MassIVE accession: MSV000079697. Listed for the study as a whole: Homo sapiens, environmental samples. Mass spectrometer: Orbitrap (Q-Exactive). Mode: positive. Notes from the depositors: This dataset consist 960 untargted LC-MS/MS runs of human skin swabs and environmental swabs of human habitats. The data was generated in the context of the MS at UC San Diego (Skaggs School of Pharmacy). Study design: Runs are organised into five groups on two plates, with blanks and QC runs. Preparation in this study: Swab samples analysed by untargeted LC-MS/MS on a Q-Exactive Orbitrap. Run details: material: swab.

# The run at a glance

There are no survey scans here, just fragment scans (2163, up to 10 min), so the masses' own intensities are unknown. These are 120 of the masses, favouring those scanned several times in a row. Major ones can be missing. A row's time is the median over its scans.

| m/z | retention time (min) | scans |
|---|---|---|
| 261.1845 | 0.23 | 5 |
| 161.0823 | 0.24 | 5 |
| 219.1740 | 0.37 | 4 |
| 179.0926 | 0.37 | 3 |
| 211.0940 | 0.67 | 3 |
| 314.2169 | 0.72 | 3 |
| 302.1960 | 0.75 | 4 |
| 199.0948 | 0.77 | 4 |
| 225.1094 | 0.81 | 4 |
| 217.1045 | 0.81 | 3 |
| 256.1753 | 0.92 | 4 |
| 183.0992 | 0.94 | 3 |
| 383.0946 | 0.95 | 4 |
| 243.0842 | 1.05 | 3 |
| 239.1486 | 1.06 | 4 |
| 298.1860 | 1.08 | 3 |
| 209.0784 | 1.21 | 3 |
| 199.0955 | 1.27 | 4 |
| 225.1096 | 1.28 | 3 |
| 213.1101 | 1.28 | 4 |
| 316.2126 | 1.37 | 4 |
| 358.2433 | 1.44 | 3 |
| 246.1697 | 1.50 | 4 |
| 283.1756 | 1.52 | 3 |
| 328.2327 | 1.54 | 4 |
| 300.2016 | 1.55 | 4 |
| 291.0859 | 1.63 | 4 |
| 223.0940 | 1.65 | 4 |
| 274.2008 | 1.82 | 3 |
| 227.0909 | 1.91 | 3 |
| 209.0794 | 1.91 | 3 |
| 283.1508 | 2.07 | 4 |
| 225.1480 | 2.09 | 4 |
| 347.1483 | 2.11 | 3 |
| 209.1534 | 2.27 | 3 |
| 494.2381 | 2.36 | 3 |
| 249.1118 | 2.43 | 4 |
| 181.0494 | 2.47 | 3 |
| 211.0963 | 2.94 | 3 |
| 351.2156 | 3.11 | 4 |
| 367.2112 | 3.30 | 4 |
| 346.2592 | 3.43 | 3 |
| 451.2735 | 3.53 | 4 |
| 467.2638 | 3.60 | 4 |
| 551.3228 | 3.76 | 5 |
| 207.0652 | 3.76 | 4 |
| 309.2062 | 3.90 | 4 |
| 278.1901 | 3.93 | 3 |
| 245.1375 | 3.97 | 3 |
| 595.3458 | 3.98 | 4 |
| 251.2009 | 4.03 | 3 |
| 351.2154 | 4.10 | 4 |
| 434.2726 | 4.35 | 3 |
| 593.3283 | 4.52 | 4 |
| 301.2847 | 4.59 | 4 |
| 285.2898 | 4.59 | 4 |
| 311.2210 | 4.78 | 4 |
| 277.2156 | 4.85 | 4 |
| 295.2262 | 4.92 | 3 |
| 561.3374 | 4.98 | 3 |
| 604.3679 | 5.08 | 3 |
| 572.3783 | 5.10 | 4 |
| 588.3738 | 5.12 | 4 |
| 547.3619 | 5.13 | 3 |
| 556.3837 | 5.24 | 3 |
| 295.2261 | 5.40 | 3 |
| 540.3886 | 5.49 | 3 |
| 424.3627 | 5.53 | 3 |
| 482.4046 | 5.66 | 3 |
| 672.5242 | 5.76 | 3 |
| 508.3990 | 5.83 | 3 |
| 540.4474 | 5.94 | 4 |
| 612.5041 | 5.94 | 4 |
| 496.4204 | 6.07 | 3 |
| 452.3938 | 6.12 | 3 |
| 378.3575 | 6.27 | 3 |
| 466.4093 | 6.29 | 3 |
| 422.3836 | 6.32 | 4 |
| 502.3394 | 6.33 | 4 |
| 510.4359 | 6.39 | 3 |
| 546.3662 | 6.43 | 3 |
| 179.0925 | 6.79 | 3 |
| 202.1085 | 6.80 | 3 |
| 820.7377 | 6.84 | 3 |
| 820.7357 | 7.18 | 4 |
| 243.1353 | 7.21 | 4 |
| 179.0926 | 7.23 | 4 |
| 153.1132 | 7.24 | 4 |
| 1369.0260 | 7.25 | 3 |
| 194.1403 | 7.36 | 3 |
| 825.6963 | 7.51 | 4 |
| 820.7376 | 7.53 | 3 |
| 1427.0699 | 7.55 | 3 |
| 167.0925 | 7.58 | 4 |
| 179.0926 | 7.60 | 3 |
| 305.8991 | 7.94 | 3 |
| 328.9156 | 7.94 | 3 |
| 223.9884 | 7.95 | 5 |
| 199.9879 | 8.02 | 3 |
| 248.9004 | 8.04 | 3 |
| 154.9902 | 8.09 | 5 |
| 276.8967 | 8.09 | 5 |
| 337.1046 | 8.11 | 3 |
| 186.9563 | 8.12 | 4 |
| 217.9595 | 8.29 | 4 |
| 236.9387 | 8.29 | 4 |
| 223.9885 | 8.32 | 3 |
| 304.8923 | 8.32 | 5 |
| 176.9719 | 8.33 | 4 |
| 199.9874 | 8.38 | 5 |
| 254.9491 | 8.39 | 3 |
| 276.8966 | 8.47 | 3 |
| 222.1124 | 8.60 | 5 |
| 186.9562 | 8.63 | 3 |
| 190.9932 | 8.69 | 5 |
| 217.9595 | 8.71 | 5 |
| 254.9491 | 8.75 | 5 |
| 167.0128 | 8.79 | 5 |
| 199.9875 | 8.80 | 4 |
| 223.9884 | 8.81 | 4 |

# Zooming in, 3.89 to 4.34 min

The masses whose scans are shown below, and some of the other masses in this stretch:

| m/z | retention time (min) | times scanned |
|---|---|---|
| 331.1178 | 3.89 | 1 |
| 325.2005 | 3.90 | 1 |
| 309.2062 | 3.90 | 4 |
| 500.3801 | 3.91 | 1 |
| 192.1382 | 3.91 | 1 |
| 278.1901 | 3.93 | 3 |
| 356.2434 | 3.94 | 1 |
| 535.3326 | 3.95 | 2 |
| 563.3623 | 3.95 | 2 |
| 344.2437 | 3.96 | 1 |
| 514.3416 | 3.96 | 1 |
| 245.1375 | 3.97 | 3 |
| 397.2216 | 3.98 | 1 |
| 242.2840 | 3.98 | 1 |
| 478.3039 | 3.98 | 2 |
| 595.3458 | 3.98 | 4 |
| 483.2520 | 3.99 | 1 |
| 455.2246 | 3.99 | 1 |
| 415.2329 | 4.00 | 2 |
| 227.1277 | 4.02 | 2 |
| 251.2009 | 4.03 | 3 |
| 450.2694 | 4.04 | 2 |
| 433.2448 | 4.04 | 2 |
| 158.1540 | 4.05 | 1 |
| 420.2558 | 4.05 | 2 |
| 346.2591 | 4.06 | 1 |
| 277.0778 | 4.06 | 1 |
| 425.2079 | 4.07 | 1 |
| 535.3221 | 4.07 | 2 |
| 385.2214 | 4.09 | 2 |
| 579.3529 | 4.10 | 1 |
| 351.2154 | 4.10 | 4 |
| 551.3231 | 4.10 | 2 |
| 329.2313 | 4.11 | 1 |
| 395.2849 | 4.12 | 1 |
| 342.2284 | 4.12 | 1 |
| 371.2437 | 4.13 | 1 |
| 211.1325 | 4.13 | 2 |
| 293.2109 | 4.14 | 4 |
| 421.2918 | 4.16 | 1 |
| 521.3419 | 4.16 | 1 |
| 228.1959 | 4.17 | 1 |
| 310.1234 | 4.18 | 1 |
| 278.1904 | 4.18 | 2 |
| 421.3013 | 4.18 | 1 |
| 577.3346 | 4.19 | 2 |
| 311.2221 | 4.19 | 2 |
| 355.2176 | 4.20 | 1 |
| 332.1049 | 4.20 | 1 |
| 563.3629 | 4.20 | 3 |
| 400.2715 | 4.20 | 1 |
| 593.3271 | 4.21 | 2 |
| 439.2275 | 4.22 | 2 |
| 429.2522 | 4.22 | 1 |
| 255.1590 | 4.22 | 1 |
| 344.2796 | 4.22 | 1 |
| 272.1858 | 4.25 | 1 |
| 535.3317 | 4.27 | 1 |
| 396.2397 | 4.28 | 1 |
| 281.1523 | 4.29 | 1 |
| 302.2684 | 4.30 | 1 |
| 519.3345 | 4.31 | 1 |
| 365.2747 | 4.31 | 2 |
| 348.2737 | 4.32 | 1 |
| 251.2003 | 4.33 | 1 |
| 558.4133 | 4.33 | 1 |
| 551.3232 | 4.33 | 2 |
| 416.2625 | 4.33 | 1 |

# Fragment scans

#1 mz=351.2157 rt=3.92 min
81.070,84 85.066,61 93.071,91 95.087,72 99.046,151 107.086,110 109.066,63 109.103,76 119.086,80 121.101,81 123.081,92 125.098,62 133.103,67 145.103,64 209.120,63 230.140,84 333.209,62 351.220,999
Low-mass fragments fit 123.081 C8H11O+, 121.101 C9H13+, 119.086 C9H11+, 107.086 C8H11+, 81.070 C6H9+.

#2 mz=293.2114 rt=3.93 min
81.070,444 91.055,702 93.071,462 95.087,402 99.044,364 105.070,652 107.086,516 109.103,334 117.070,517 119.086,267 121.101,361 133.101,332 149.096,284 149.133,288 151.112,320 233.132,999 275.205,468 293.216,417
C18H29O3+; most likely C18H28O3 as [M+H]+. No structure assigned. (p = 0.79).
Peak assignments: 81.070: C6H9+; 91.055: C7H7+; 99.044: C5H7O2+ loss of C13H22O; 105.070: C8H9+ loss of C10H20O3; 107.086: C8H11+ loss of C10H18O3; 117.070: C9H9+ loss of C9H20O3; 119.086: C9H11+ loss of C9H18O3; 121.101: C9H13+ loss of C9H16O3; 133.101: C10H13+ loss of C8H16O3; 149.096: C10H13O+ loss of C8H16O2; 149.133: C11H17+ loss of C7H12O3; 151.112: C10H15O+ loss of C8H14O2

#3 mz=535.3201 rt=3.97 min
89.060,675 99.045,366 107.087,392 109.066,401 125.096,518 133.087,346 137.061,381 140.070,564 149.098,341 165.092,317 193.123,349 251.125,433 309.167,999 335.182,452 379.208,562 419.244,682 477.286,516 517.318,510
Low-mass fragments fit 125.096 C8H13O+, 89.060 C4H9O2+. Possible markers: 89.060 (polyethylene glycol unit).

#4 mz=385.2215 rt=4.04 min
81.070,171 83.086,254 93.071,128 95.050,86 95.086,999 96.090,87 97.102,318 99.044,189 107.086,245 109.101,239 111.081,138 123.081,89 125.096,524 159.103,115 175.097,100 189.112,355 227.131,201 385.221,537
Best ion formula, uncertain: C20H33O7+. This ion alone may not settle the call. (p = 0.82).
Peak assignments: 81.070: C6H9+; 83.086: C6H11+; 95.050: C6H7O+; 95.086: C7H11+; 97.102: C7H13+; 99.044: C5H7O2+; 107.086: C8H11+; 109.101: C8H13+; 111.081: C7H11O+; 123.081: C8H11O+; 125.096: C8H13O+; 175.097: C8H15O4+; 189.112: C9H17O4+ loss of C11H16O3; 385.221: C20H33O7+ (precursor)

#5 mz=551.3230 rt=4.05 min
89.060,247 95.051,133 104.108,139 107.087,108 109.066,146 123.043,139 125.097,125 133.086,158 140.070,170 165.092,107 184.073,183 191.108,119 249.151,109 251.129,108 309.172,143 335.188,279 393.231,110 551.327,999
Low-mass fragments fit 89.060 C4H9O2+. Possible markers: 89.060 (polyethylene glycol unit).

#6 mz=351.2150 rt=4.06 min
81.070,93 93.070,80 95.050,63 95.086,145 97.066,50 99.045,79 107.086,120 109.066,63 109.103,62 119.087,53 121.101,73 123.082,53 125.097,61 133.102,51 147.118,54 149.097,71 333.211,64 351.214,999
Best ion formula, uncertain: C18H32NaO5+.

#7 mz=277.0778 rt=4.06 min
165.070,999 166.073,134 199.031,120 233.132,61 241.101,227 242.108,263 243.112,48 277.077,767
Tentatively (2-Chlorophenyl)diphenylmethanol, OC(c1ccccc1)(c1ccccc1)c1ccccc1Cl (C19H15ClO, [M+H-H2O]+). (p = 0.69). Class: Triphenyl compounds.
Chance of each structure for C19H15ClO [M+H-H2O]+: (2-Chlorophenyl)diphenylmethanol, OC(c1ccccc1)(c1ccccc1)c1ccccc1Cl (69%); (4-chlorophenyl)-diphenylmethanol, OC(c1ccccc1)(c1ccccc1)c1ccc(Cl)cc1 (3%); none of these (28%)
Peak assignments: 165.070: C13H9+ loss of C6H5Cl; 199.031: C13H8Cl+ loss of C6H6; 241.101: C19H13+ loss of HCl; 277.077: C19H14Cl+ (precursor)

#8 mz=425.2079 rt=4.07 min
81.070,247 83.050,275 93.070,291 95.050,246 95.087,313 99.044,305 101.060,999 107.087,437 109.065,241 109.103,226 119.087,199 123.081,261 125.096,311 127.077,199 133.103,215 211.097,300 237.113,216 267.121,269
Low-mass fragments fit 125.096 C8H13O+, 123.081 C8H11O+, 109.065 C7H9O+, 101.060 C5H9O2+, 99.044 C5H7O2+, 95.050 C6H7O+, 93.070 C7H9+, 83.050 C5H7O+, 81.070 C6H9+.

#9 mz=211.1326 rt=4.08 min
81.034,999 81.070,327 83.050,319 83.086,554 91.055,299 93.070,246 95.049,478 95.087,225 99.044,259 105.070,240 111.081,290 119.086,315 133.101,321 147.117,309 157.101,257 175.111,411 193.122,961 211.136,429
Composition C12H19O3+; not identified further. (p = 1.00).
Peak assignments: 81.034: C5H5O+ loss of C7H14O2; 81.070: C6H9+ loss of C6H10O3; 83.050: C5H7O+ loss of C7H12O2; 83.086: C6H11+ loss of C6H8O3; 91.055: C7H7+ loss of C5H12O3; 93.070: C7H9+ loss of C5H10O3; 95.049: C6H7O+ loss of C6H12O2; 99.044: C5H7O2+ loss of C7H12O; 105.070: C8H9+ loss of C4H10O3; 111.081: C7H11O+ loss of C5H8O2; 119.086: C9H11+ loss of C3H8O3; 133.101: C10H13+ loss of C2H6O3; 147.117: C11H15+ loss of CH2O2 + H2O; 157.101: C12H13+ loss of 3 H2O; 175.111: C12H15O+ loss of 2 H2O; 193.122: C12H17O2+ loss of H2O

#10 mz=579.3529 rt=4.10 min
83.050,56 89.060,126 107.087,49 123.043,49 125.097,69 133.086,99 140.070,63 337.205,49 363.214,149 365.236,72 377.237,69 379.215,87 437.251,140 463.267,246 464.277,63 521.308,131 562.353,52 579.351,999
Best ion formula, uncertain: C32H51O9+. A better scan would help confirm this.

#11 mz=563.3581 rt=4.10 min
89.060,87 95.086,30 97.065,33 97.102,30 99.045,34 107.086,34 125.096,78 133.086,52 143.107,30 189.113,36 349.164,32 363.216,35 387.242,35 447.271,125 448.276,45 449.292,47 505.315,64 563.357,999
Low-mass fragments fit 143.107 C8H15O2+, 133.086 C6H13O3+, 125.096 C8H13O+, 107.086 C8H11+, 99.045 C5H7O2+, 97.102 C7H13+, 97.065 C6H9O+, 95.086 C7H11+, 89.060 C4H9O2+. Possible markers: 133.086 (polyethylene glycol unit), 89.060 (polyethylene glycol unit).

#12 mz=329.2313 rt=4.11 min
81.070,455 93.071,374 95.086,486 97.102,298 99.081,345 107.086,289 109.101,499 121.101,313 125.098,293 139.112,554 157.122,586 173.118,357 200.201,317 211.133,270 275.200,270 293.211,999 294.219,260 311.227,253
C18H33O5+; most likely C18H32O5 as [M+H]+. No structure assigned. (p = 0.81).
Peak assignments: 81.070: C6H9+; 95.086: C7H11+; 97.102: C7H13+; 99.081: C6H11O+; 107.086: C8H11+; 109.101: C8H13+; 121.101: C9H13+; 139.112: C9H15O+ loss of C9H18O4; 157.122: C9H17O2+ loss of C9H16O3; 173.118: C9H17O3+ loss of C9H16O2; 211.133: C12H19O3+ loss of C6H14O2; 275.200: C18H27O2+ loss of 3 H2O; 293.211: C18H29O3+ loss of 2 H2O; 294.219: C18H30O3+•

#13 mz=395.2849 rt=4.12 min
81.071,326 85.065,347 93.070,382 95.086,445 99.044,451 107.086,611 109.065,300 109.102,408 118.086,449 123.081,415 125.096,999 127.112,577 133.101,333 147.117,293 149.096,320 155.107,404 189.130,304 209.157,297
Low-mass fragments fit 155.107 C9H15O2+, 149.096 C10H13O+, 147.117 C11H15+, 133.101 C10H13+, 127.112 C8H15O+, 125.096 C8H13O+, 123.081 C8H11O+, 118.086 C5H12NO2+, 109.102 C8H13+, 109.065 C7H9O+, 107.086 C8H11+, 99.044 C5H7O2+, 95.086 C7H11+, 93.070 C7H9+, 85.065 C5H9O+.

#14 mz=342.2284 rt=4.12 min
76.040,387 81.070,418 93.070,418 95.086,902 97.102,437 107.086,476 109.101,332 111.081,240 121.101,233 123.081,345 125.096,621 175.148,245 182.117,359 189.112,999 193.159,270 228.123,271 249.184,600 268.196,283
A weak lead: FA 16:2;O2 amide of glycine, C18H31NO5, [M+H]+. (p = 0.54).
Peak assignments: 76.040: C2H6NO2+; 81.070: C6H9+; 93.070: C7H9+; 95.086: C7H11+; 97.102: C7H13+; 107.086: C8H11+; 109.101: C8H13+; 111.081: C7H11O+; 121.101: C9H13+; 123.081: C8H11O+; 125.096: C8H13O+; 175.148: C13H19+ loss of C5H13NO5; 182.117: C10H16NO2+ loss of C8H16O3; 189.112: C9H17O4+ loss of C9H15NO; 193.159: C13H21O+ loss of C5H11NO4; 228.123: C11H18NO4+ loss of C7H14O; 249.184: C16H25O2+ loss of C2H7NO3

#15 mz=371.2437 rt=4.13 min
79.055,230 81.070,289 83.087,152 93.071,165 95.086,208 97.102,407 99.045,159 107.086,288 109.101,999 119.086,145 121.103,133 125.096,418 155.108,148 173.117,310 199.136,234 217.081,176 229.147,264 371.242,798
Best ion formula, uncertain: C20H35O6+. A better scan would help confirm this. (p = 0.74).
Peak assignments: 79.055: C6H7+; 81.070: C6H9+; 95.086: C7H11+; 97.102: C7H13+; 99.045: C5H7O2+; 107.086: C8H11+; 109.101: C8H13+; 119.086: C9H11+; 125.096: C8H13O+; 173.117: C9H17O3+ loss of C11H18O3; 371.242: C20H35O6+ (precursor)

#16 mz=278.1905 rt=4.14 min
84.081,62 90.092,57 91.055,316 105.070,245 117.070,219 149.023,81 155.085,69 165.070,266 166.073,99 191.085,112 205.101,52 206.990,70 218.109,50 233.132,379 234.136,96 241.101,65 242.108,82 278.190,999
Composition C20H24N+; not identified further. (p = 1.00).
Peak assignments: 84.081: C5H10N+ loss of C15H14; 91.055: C7H7+ loss of C13H17N; 105.070: C8H9+ loss of C12H15N; 117.070: C9H9+ loss of C11H15N; 155.085: C12H11+ loss of C8H13N; 165.070: C13H9+ loss of C7H15N; 191.085: C15H11+ loss of C5H13N; 205.101: C16H13+ loss of C4H11N; 218.109: C17H14+•; 233.132: C18H17+ loss of C2H7N; 278.190: C20H24N+ (precursor)

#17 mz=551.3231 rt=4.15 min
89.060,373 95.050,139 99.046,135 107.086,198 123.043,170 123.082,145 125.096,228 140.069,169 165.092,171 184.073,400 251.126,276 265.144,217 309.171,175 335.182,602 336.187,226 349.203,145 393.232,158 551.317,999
Low-mass fragments fit 165.092 C10H13O2+, 125.096 C8H13O+, 107.086 C8H11+, 89.060 C4H9O2+. Possible markers: 89.060 (polyethylene glycol unit).

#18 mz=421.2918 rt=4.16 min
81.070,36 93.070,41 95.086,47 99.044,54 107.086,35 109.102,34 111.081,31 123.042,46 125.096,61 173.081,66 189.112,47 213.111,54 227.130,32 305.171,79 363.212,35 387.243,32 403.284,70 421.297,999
Low-mass fragments fit 125.096 C8H13O+, 107.086 C8H11+, 99.044 C5H7O2+, 95.086 C7H11+, 93.070 C7H9+, 81.070 C6H9+.

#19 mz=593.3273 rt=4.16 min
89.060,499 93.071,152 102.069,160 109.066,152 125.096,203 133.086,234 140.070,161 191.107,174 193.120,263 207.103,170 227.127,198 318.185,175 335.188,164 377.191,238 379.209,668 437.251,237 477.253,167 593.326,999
Low-mass fragments fit 125.096 C8H13O+, 89.060 C4H9O2+. Possible markers: 89.060 (polyethylene glycol unit).

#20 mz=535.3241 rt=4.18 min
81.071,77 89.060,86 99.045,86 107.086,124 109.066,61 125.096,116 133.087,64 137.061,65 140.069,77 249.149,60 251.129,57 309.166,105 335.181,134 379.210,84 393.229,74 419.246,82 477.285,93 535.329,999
Low-mass fragments fit 107.086 C8H11+, 99.045 C5H7O2+, 89.060 C4H9O2+. Possible markers: 89.060 (polyethylene glycol unit).

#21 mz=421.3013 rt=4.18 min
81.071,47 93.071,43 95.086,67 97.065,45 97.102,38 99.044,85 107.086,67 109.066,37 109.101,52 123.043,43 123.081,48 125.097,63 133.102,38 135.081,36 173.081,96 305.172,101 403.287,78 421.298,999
Low-mass fragments fit 135.081 C9H11O+, 125.097 C8H13O+, 123.081 C8H11O+, 109.101 C8H13+, 107.086 C8H11+, 99.044 C5H7O2+, 97.065 C6H9O+, 95.086 C7H11+, 81.071 C6H9+.

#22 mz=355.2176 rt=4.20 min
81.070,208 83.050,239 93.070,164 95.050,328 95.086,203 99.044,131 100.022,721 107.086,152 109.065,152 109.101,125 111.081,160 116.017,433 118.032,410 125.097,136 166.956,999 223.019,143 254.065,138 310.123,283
Low-mass fragments fit 125.097 C8H13O+, 111.081 C7H11O+, 109.101 C8H13+, 109.065 C7H9O+, 107.086 C8H11+, 99.044 C5H7O2+, 95.086 C7H11+, 95.050 C6H7O+, 93.070 C7H9+, 83.050 C5H7O+, 81.070 C6H9+.

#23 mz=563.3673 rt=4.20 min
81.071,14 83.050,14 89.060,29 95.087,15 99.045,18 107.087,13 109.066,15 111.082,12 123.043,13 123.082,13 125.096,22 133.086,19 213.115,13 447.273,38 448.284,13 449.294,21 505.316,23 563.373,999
Low-mass fragments fit 133.086 C6H13O3+, 125.096 C8H13O+, 89.060 C4H9O2+. Possible markers: 133.086 (polyethylene glycol unit), 89.060 (polyethylene glycol unit).

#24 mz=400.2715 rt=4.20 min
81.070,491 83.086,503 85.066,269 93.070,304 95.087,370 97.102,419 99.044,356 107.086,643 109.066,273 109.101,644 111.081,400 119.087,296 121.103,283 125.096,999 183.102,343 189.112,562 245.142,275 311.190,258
Low-mass fragments fit 125.096 C8H13O+, 111.081 C7H11O+, 109.101 C8H13+, 107.086 C8H11+, 99.044 C5H7O2+, 97.102 C7H13+, 93.070 C7H9+, 83.086 C6H11+, 81.070 C6H9+.

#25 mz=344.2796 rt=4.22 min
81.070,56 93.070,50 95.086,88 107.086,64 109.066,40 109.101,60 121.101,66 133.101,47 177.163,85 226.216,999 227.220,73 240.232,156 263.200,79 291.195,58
Composition C19H38NO4+; not identified further. (p = 0.94).
Peak assignments: 81.070: C6H9+; 93.070: C7H9+; 95.086: C7H11+; 107.086: C8H11+; 109.101: C8H13+; 121.101: C9H13+; 133.101: C10H13+; 177.163: C13H21+; 226.216: C14H28NO+ loss of C5H10O3; 240.232: C15H30NO+ loss of C4H8O3; 263.200: C17H27O2+

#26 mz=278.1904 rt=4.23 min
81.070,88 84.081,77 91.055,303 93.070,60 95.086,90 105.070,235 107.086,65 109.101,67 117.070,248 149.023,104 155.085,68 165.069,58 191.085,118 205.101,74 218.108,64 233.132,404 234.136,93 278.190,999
Level 3: C20H23N | [M+H]+ | Amitriptyline or isomer | CN(C)CCC=C1c2ccccc2CCc2ccccc21.
Peak assignments: 84.081: C5H10N+ loss of C15H14; 91.055: C7H7+ loss of C13H17N; 105.070: C8H9+ loss of C12H15N; 117.070: C9H9+ loss of C11H15N; 155.085: C12H11+ loss of C8H13N; 191.085: C15H11+ loss of C5H13N; 205.101: C16H13+ loss of C4H11N; 218.108: C17H14+•; 233.132: C18H17+ loss of C2H7N; 278.190: C20H24N+ (precursor)

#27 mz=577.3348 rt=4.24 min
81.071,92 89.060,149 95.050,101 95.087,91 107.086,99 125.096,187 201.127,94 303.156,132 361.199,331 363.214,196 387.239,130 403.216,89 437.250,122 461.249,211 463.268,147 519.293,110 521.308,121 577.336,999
Low-mass fragments fit 125.096 C8H13O+, 107.086 C8H11+, 89.060 C4H9O2+, 81.071 C6H9+. Possible markers: 89.060 (polyethylene glycol unit).

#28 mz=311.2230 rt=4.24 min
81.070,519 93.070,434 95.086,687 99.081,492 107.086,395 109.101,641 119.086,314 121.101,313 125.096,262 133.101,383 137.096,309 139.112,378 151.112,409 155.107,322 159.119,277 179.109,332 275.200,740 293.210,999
Composition C18H31O4+; not identified further. (p = 1.00).
Peak assignments: 81.070: C6H9+; 93.070: C7H9+; 95.086: C7H11+; 99.081: C6H11O+; 107.086: C8H11+; 109.101: C8H13+; 119.086: C9H11+ loss of C9H20O4; 121.101: C9H13+ loss of C9H18O4; 125.096: C8H13O+ loss of C10H18O3; 133.101: C10H13+ loss of C8H18O4; 137.096: C9H13O+ loss of C9H18O3; 139.112: C9H15O+ loss of C9H16O3; 151.112: C10H15O+ loss of C8H16O3; 155.107: C9H15O2+ loss of C9H16O2; 275.200: C18H27O2+ loss of 2 H2O; 293.210: C18H29O3+ loss of H2O

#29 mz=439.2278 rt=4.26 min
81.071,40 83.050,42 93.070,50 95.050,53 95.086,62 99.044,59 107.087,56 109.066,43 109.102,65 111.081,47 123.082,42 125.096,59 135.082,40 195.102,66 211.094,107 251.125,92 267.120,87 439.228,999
C21H36NaO8+; most likely C21H36O8 as [M+Na]+. No structure assigned. (p = 0.96).
Peak assignments: 93.070: C7H9+; 95.050: C6H7O+; 95.086: C7H11+; 99.044: C5H7O2+; 109.102: C8H13+; 111.081: C7H11O+; 125.096: C8H13O+; 195.102: C11H15O3+; 211.094: C9H16NaO4+; 251.125: C12H20NaO4+ loss of C9H16O4; 267.120: C12H20NaO5+ loss of C9H16O3; 439.228: C21H36NaO8+ (precursor)

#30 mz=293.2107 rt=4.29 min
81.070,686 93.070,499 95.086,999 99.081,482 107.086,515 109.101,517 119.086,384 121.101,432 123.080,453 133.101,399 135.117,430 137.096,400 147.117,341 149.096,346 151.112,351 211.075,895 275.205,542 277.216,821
Low-mass fragments fit 151.112 C10H15O+, 149.096 C10H13O+, 147.117 C11H15+, 137.096 C9H13O+, 135.117 C10H15+, 133.101 C10H13+, 123.080 C8H11O+, 121.101 C9H13+, 119.086 C9H11+, 109.101 C8H13+, 107.086 C8H11+, 99.081 C6H11O+, 95.086 C7H11+, 93.070 C7H9+, 81.070 C6H9+.

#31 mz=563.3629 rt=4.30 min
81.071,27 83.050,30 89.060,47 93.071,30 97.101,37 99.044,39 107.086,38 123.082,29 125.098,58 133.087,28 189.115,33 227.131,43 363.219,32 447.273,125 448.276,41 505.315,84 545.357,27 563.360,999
Low-mass fragments fit 107.086 C8H11+, 99.044 C5H7O2+, 97.101 C7H13+, 89.060 C4H9O2+. Possible markers: 89.060 (polyethylene glycol unit).

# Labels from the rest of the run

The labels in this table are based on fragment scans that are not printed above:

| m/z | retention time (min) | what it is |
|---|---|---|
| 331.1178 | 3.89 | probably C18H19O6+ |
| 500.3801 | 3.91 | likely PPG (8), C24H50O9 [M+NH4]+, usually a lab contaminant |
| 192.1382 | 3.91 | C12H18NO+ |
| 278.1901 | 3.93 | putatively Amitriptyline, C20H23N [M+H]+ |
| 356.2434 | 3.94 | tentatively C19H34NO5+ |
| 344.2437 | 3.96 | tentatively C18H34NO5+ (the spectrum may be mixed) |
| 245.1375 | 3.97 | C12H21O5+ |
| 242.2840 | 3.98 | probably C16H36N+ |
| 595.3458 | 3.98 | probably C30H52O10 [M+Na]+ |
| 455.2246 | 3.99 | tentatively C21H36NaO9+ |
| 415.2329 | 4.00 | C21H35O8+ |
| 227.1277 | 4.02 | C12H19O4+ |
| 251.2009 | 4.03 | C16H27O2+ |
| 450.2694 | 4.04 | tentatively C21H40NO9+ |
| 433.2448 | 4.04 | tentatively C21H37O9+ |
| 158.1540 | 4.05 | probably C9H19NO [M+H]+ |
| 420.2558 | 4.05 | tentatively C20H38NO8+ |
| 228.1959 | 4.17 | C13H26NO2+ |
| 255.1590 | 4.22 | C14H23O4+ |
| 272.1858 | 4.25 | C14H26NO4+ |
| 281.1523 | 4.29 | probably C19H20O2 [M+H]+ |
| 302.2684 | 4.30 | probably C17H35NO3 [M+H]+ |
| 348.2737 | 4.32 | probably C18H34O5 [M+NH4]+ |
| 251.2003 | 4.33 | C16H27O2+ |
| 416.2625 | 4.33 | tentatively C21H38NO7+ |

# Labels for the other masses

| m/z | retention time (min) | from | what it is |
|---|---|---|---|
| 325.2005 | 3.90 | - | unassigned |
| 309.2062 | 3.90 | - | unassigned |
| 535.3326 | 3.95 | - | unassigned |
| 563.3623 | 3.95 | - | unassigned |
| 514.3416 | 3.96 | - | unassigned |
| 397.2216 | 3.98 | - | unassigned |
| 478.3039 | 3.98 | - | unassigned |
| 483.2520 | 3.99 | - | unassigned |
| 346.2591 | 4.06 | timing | probably [M+NH4]+ of the molecule that gives 329.2313 (C18H32O5) |
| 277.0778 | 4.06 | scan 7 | tentatively (2-Chlorophenyl)diphenylmethanol, C19H15ClO [M+H-H2O]+ |
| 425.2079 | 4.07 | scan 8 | unassigned |
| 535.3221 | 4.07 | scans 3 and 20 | unassigned |
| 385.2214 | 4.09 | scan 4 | tentatively C20H33O7+ |
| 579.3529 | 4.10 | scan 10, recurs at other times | tentatively C32H51O9+ (perhaps background, or a peak's tail) |
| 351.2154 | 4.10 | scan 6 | tentatively C18H32NaO5+ |
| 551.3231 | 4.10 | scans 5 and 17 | unassigned |
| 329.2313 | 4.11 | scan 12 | probably C18H32O5 [M+H]+ |
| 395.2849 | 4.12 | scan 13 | unassigned |
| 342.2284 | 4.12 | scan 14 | tentatively FA 16:2;O2 amide of glycine, C18H31NO5 [M+H]+ |
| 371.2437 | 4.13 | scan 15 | tentatively C20H35O6+ |
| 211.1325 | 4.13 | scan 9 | C12H19O3+ |
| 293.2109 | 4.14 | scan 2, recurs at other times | probably C18H28O3 [M+H]+ (perhaps background, or a peak's tail) |
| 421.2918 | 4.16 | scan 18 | unassigned |
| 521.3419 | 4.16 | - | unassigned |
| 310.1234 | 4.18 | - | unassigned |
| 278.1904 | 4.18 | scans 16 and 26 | tentatively Amitriptyline or an isomer, C20H23N [M+H]+ |
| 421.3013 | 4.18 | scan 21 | unassigned |
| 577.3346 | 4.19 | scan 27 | unassigned |
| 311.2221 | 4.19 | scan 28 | C18H31O4+ |
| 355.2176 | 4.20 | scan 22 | unassigned |
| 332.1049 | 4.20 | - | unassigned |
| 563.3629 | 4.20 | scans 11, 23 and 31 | unassigned |
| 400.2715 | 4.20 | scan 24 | unassigned |
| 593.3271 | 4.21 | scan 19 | unassigned |
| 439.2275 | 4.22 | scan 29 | probably C21H36O8 [M+Na]+ |
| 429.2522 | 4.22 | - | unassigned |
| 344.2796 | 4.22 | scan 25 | C19H38NO4+ |
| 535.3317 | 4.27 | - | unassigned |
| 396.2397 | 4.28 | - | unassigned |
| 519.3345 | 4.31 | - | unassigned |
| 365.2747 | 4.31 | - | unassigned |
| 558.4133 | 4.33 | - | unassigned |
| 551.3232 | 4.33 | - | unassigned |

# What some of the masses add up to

- At 4.11 min, 2 masses probably come from one molecule, C18H32O5: 329.2313 [M+H]+ and 346.2591 [M+NH4]+.